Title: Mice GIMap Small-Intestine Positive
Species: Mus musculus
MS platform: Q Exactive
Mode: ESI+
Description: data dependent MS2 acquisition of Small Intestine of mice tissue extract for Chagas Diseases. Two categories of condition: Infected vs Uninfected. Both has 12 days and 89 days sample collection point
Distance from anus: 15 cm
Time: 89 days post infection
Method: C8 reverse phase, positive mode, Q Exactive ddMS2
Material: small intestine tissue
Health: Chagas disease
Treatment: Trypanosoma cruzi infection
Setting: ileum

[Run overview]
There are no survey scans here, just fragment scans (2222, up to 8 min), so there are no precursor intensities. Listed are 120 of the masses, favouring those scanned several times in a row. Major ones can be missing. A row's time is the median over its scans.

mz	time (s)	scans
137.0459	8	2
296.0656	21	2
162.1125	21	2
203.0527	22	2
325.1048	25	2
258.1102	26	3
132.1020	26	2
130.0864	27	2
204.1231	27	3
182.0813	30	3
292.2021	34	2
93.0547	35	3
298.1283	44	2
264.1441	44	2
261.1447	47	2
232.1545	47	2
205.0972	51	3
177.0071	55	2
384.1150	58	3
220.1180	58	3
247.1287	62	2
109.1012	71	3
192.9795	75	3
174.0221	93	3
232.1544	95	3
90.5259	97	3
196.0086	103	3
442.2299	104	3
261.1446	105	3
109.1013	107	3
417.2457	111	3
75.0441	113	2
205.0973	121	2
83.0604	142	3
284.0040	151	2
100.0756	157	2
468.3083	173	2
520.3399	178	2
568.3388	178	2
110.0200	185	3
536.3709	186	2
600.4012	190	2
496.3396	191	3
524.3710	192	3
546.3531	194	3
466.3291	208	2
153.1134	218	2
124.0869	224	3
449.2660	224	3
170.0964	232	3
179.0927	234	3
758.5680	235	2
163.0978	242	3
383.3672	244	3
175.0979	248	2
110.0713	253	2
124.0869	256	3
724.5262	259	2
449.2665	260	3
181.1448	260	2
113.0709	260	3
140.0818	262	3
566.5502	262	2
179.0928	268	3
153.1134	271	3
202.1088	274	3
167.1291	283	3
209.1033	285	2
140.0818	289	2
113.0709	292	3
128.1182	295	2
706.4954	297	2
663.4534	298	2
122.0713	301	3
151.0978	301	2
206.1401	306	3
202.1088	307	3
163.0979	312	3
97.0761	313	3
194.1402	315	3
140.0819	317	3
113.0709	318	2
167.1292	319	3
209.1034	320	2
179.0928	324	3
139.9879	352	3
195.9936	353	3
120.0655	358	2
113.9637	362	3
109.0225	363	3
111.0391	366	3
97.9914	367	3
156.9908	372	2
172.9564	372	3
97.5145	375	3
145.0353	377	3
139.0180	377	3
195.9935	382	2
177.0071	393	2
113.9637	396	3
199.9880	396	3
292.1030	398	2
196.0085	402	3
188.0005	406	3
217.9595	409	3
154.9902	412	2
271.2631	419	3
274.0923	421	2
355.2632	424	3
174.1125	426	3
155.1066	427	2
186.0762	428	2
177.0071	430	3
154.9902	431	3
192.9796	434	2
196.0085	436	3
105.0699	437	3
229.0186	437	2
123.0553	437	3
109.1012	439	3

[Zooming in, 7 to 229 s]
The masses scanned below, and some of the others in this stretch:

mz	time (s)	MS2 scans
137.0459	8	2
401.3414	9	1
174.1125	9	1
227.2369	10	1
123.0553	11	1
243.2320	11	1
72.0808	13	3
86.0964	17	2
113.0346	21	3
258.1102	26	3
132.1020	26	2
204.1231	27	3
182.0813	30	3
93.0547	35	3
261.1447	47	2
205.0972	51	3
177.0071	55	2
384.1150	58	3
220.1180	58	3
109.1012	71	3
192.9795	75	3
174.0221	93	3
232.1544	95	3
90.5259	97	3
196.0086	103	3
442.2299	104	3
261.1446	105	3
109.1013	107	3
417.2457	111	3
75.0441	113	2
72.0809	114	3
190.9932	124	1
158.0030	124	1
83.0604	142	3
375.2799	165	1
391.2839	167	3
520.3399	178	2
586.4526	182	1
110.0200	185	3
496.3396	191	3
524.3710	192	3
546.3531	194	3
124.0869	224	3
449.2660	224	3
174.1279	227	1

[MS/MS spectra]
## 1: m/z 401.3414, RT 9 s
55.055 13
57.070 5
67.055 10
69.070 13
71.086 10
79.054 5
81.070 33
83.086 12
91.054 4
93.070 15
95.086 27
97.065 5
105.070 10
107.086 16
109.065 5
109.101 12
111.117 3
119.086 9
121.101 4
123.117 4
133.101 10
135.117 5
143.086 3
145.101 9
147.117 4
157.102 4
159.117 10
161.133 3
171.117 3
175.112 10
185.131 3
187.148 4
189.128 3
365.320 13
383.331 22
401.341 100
Likely 7-Oxocholesterol, CC(C)CCCC(C)C1CCC2C3C(=O)C=C4CC(O)CCC4(C)C3CCC12C or a close isomer (C27H44O2, [M+H]+). Class: Steroids and steroid derivatives.
Peak formulas, by exact mass:
- 401.341 C27H45O2+ precursor
- 383.331 C27H43O+
- 365.320 C27H41+
- 189.128 C13H17O+
- 187.148 C14H19+
- 175.112 C12H15O+
- 171.117 C13H15+
- 161.133 C12H17+
- 159.117 C12H15+
- 157.102 C12H13+
- 147.117 C11H15+
- 145.101 C11H13+
- 143.086 C11H11+
- 135.117 C10H15+
- 133.101 C10H13+
- 123.117 C9H15+
- 121.101 C9H13+
- 119.086 C9H11+
- 111.117 C8H15+
- 109.101 C8H13+
- 109.065 C7H9O+
- 107.086 C8H11+
- 105.070 C8H9+
- 97.065 C6H9O+
- 95.086 C7H11+
- 93.070 C7H9+
- 91.054 C7H7+
- 83.086 C6H11+
- 81.070 C6H9+
- 79.054 C6H7+
- 71.086 C5H11+
- 69.070 C5H9+
- 67.055 C5H7+
- 57.070 C4H9+
- 55.055 C4H7+
Chance of each structure for C27H44O2 [M+H]+:
- 7-Oxocholesterol, CC(C)CCCC(C)C1CCC2C3C(=O)C=C4CC(O)CCC4(C)C3CCC12C, p=34%
- CC(C)CCCC(C)C1CCC2C3C(=O)C4OC45CCCCC5(C)C3CCC12C, p=6%
- CC(C)CCCC(C)C1CCC2C3C(C=O)=C4CC(O)CCC4(C)C3CCC12C, p=4%
- CC(C)CCCC(C)C1CCC2C3C(=O)C=C4CCCC(O)C4(C)C3CCC12C, p=4%
- CC(C)CCCC(C)C1CCC2C3=C(CCC21C)C1(C)CCC(O)CC1C(=O)C3 (in silico), p=3%
- not listed, p=49%

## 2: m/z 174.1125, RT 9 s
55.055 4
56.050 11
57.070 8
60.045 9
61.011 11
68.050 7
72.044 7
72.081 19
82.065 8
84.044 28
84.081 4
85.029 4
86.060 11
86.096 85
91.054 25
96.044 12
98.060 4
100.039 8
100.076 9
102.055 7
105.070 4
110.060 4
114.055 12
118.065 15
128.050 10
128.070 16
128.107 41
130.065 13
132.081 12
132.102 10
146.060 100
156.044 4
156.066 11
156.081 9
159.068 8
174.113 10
Ion C8H16NO3+, likely [M+H]+ of C8H15NO3; structure open. Class: Carboxylic acids and derivatives.
Peak formulas, by exact mass:
- 174.113 C8H16NO3+ precursor
- 132.102 C6H14NO2+
- 128.107 C7H14NO+
- 128.070 C6H10NO2+
- 114.055 C5H8NO2+
- 110.060 C6H8NO+
- 102.055 C4H8NO2+
- 100.076 C5H10NO+
- 100.039 C4H6NO2+
- 96.044 C5H6NO+
- 91.054 C7H7+
- 86.096 C5H12N+
- 86.060 C4H8NO+
- 84.044 C4H6NO+
- 82.065 C5H8N+
- 72.081 C4H10N+
- 72.044 C3H6NO+
- 68.050 C4H6N+
- 60.045 C2H6NO+
- 57.070 C4H9+
- 56.050 C3H6N+
- 55.055 C4H7+
Chance of each structure for C8H15NO3 [M+H]+:
- N-acetyl-l-leucine, CC(=O)NC(CC(C)C)C(=O)O, p=37%
- N-Acetyl-allo-isoleucine, CCC(C)C(NC(C)=O)C(=O)O, p=7%
- N-acetyl-d-norleucine, CCCCC(NC(C)=O)C(=O)O, p=4%
- not listed, p=52%

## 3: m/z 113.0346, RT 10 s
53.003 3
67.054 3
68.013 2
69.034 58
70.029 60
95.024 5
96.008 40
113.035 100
Tentatively Uracil, O=c1cc[nH]c(=O)[nH]1 or a related isomer (C4H4N2O2, [M+H]+). Class: Diazines.
Peak formulas, by exact mass:
- 113.035 C4H5N2O2+ precursor
- 96.008 C4H2NO2+
- 95.024 C4H3N2O+
- 70.029 C3H4NO+
- 53.003 C3HO+
Chance of each structure for C4H4N2O2 [M+H]+:
- Uracil, O=c1cc[nH]c(=O)[nH]1, p=40%
- not listed, p=60%

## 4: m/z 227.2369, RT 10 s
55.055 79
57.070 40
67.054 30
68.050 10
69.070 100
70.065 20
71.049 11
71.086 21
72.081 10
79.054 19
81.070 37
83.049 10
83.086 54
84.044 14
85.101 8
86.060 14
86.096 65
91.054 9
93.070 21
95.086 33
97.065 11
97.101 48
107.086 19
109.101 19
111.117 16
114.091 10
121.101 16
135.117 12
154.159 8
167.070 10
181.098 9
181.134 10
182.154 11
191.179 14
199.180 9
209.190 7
Small ions: 154.159 C10H20N+, 111.117 C8H15+, 97.101 C7H13+, 85.101 C6H13+, 83.086 C6H11+, 71.086 C5H11+, 71.049 C4H7O+, 69.070 C5H9+, 57.070 C4H9+, 55.055 C4H7+. No confident formula. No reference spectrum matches.

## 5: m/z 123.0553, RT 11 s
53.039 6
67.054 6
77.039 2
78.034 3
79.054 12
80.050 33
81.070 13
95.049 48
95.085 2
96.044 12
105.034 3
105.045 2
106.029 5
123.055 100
Composition C6H7N2O+; not identified further.

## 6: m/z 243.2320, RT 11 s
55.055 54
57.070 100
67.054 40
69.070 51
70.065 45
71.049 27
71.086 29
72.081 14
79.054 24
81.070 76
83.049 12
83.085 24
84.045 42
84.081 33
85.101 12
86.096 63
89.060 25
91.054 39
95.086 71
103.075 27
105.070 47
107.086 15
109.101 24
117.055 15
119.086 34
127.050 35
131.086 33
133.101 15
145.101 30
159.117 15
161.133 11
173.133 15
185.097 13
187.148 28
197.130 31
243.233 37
Small ions: 103.075 C5H11O2+, 89.060 C4H9O2+, 85.101 C6H13+, 83.085 C6H11+, 71.086 C5H11+, 71.049 C4H7O+, 69.070 C5H9+, 57.070 C4H9+, 55.055 C4H7+. No confident formula. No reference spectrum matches.

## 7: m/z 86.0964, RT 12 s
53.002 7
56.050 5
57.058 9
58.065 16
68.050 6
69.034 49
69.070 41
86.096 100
Ion C5H12N+, likely [M+H]+ of C5H11N; structure open.
Peak formulas, by exact mass:
- 86.096 C5H12N+ precursor
- 69.070 C5H9+
- 58.065 C3H8N+
- 56.050 C3H6N+
Chance of each structure for C5H11N [M+H]+:
- pentan-2-imine, CCCC(C)=N, p=5%
- Piperidine, C1CCNCC1, p=5%
- not listed, p=90%

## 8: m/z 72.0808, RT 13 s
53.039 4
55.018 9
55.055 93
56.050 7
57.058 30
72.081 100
Composition C4H10N+; not identified further.
Peak formulas, by exact mass:
- 72.081 C4H10N+ precursor
- 56.050 C3H6N+
- 55.055 C4H7+

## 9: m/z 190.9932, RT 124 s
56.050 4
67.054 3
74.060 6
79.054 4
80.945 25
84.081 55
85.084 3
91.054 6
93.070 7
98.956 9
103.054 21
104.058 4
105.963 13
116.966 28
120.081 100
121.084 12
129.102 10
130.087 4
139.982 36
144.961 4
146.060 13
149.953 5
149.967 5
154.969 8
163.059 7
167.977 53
Likely inorganic or metal-containing ion. A better scan would help confirm this.

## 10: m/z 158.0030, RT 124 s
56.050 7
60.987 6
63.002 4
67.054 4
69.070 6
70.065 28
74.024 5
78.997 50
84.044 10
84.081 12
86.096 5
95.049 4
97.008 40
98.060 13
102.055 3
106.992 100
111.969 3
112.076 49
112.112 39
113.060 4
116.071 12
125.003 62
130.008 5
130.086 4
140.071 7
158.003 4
No confident formula. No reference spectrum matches.

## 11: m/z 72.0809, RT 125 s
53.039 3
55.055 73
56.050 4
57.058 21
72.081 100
Composition C4H10N+; not identified further. May be an in-source fragment.
Peak formulas, by exact mass:
- 72.081 C4H10N+ precursor
- 56.050 C3H6N+
- 55.055 C4H7+

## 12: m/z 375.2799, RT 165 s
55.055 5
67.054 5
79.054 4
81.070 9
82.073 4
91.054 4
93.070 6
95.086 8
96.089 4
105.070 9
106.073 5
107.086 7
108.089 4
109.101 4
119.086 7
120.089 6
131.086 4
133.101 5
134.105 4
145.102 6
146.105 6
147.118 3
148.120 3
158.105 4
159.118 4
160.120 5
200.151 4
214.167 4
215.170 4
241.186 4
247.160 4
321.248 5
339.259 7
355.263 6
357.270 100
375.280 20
Mass differences fit H2O to 357.270. Small ions: 145.102 C11H13+, 119.086 C9H11+, 107.086 C8H11+, 105.070 C8H9+, 95.086 C7H11+, 93.070 C7H9+, 81.070 C6H9+, 67.054 C5H7+, 55.055 C4H7+. No confident formula. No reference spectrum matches.

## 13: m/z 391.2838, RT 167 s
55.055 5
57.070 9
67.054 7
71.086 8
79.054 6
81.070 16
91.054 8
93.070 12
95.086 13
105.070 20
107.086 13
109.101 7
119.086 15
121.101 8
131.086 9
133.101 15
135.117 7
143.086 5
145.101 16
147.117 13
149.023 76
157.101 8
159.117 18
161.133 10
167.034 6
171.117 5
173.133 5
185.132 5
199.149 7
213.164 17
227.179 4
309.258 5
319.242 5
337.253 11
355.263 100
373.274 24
Likely 12-Ketolithocholic acid, CC(CCC(=O)O)C1CCC2C3CCC4CC(O)CCC4(C)C3CC(=O)C12C or a close isomer (C24H38O4, [M+H]+). Class: Steroids and steroid derivatives.
Peak formulas, by exact mass:
- 373.274 C24H37O3+
- 355.263 C24H35O2+
- 337.253 C24H33O+
- 319.242 C24H31+
- 309.258 C23H33+
- 227.179 C17H23+
- 213.164 C16H21+
- 199.149 C15H19+
- 185.132 C14H17+
- 173.133 C13H17+
- 171.117 C13H15+
- 167.034 C8H7O4+
- 161.133 C12H17+
- 159.117 C12H15+
- 157.101 C12H13+
- 149.023 C8H5O3+
- 147.117 C11H15+
- 145.101 C11H13+
- 143.086 C11H11+
- 135.117 C10H15+
- 133.101 C10H13+
- 131.086 C10H11+
- 121.101 C9H13+
- 119.086 C9H11+
- 109.101 C8H13+
- 107.086 C8H11+
- 105.070 C8H9+
- 95.086 C7H11+
- 93.070 C7H9+
- 91.054 C7H7+
- 81.070 C6H9+
- 79.054 C6H7+
- 71.086 C5H11+
- 67.054 C5H7+
- 57.070 C4H9+
- 55.055 C4H7+
Chance of each structure for C24H38O4 [M+H]+:
- 12-Ketolithocholic acid, CC(CCC(=O)O)C1CCC2C3CCC4CC(O)CCC4(C)C3CC(=O)C12C, p=28%
- 3beta-Hydroxy-11-oxo-5beta-cholan-24-oic Acid, CC(CCC(=O)O)C1CCC2C3CCC4CC(O)CCC4(C)C3C(=O)CC12C, p=12%
- 3alpha,7beta-Dihydroxy-5beta-chol-22-en-24-oic Acid, CC(C=CC(=O)O)C1CCC2C3C(O)CC4CC(O)CCC4(C)C3CCC12C, p=6%
- 7beta-Hydroxy-12-oxo-5beta-cholan-24-oic Acid, CC(CCC(=O)O)C1CCC2C3C(O)CC4CCCCC4(C)C3CC(=O)C12C, p=5%
- not listed, p=49%

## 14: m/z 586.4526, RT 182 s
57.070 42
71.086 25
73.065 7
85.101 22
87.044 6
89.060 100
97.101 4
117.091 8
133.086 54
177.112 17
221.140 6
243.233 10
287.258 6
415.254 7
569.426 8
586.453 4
Tentatively CCCCCCCCCCCOCCOCCOCCOCCOCCOCCOCCOCCOCCO or a related isomer (C29H60O10, [M+NH4]+). Class: Organooxygen compounds.
Peak formulas, by exact mass:
- 586.453 C29H64NO10+ precursor
- 569.426 C29H61O10+
- 415.254 C18H39O10+
- 287.258 C17H35O3+
- 243.233 C15H31O2+
- 177.112 C8H17O4+
- 133.086 C6H13O3+
- 117.091 C6H13O2+
- 89.060 C4H9O2+
- 87.044 C4H7O2+
- 85.101 C6H13+
- 73.065 C4H9O+
- 71.086 C5H11+
- 57.070 C4H9+

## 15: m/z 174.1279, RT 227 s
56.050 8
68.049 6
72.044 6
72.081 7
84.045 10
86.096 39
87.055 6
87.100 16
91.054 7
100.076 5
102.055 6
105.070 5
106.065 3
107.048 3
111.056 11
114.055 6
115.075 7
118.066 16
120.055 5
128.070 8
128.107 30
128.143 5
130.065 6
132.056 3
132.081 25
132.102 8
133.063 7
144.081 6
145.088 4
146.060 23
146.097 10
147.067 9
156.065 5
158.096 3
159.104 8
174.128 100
Composition C12H16N+; not identified further.

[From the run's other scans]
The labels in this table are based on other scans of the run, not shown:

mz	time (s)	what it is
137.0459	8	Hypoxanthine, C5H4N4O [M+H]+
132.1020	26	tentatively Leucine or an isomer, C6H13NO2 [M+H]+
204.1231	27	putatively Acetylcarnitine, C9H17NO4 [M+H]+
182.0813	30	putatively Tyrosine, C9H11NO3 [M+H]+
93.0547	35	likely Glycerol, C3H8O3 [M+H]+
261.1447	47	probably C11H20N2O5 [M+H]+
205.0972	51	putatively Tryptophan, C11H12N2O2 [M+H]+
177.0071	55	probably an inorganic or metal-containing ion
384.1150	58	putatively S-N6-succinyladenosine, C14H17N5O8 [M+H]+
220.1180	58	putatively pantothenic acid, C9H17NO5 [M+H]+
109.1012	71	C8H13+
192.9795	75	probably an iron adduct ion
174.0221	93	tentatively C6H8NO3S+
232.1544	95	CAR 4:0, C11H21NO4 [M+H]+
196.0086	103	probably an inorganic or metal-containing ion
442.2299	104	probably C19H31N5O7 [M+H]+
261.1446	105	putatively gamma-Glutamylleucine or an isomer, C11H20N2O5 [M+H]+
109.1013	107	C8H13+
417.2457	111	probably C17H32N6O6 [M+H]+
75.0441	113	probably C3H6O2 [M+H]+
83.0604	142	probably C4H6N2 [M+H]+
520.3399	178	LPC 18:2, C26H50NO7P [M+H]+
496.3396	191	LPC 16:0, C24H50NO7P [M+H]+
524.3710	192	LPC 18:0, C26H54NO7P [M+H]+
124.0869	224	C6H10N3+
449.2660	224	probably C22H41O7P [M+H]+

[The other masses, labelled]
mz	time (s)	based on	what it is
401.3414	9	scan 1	likely 7-Oxocholesterol or an isomer, C27H44O2 [M+H]+
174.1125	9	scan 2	probably C8H15NO3 [M+H]+
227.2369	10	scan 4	unassigned
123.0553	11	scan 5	probably C6H7N2O+
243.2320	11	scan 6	unassigned
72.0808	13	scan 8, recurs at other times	C4H10N+ (perhaps background, or a peak's tail)
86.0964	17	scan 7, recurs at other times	probably C5H11N [M+H]+ (perhaps background, or a peak's tail)
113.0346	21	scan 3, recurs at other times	tentatively Uracil or an isomer, C4H4N2O2 [M+H]+ (perhaps background, or a peak's tail)
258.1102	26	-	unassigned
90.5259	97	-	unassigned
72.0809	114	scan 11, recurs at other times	C4H10N+ (perhaps background, or a peak's tail)
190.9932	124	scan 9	probably an inorganic or metal-containing ion
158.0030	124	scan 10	unassigned
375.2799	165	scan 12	unassigned
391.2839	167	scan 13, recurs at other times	likely 12-Ketolithocholic acid or an isomer, C24H38O4 [M+H]+ (perhaps background, or a peak's tail)
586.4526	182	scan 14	tentatively CCCCCCCCCCCOCCOCCOCCOCCOCCOCCOCCOCCOCCO or an isomer, C29H60O10 [M+NH4]+, usually a lab contaminant
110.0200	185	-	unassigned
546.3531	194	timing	probably [M+Na]+ of the molecule that gives 524.3710 (LPC 18:0)
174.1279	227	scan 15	probably C12H16N+

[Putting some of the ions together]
- At 192 s, 2 masses probably come from one molecule, LPC 18:0 (C26H54NO7P): 524.3710 [M+H]+ and 546.3531 [M+Na]+.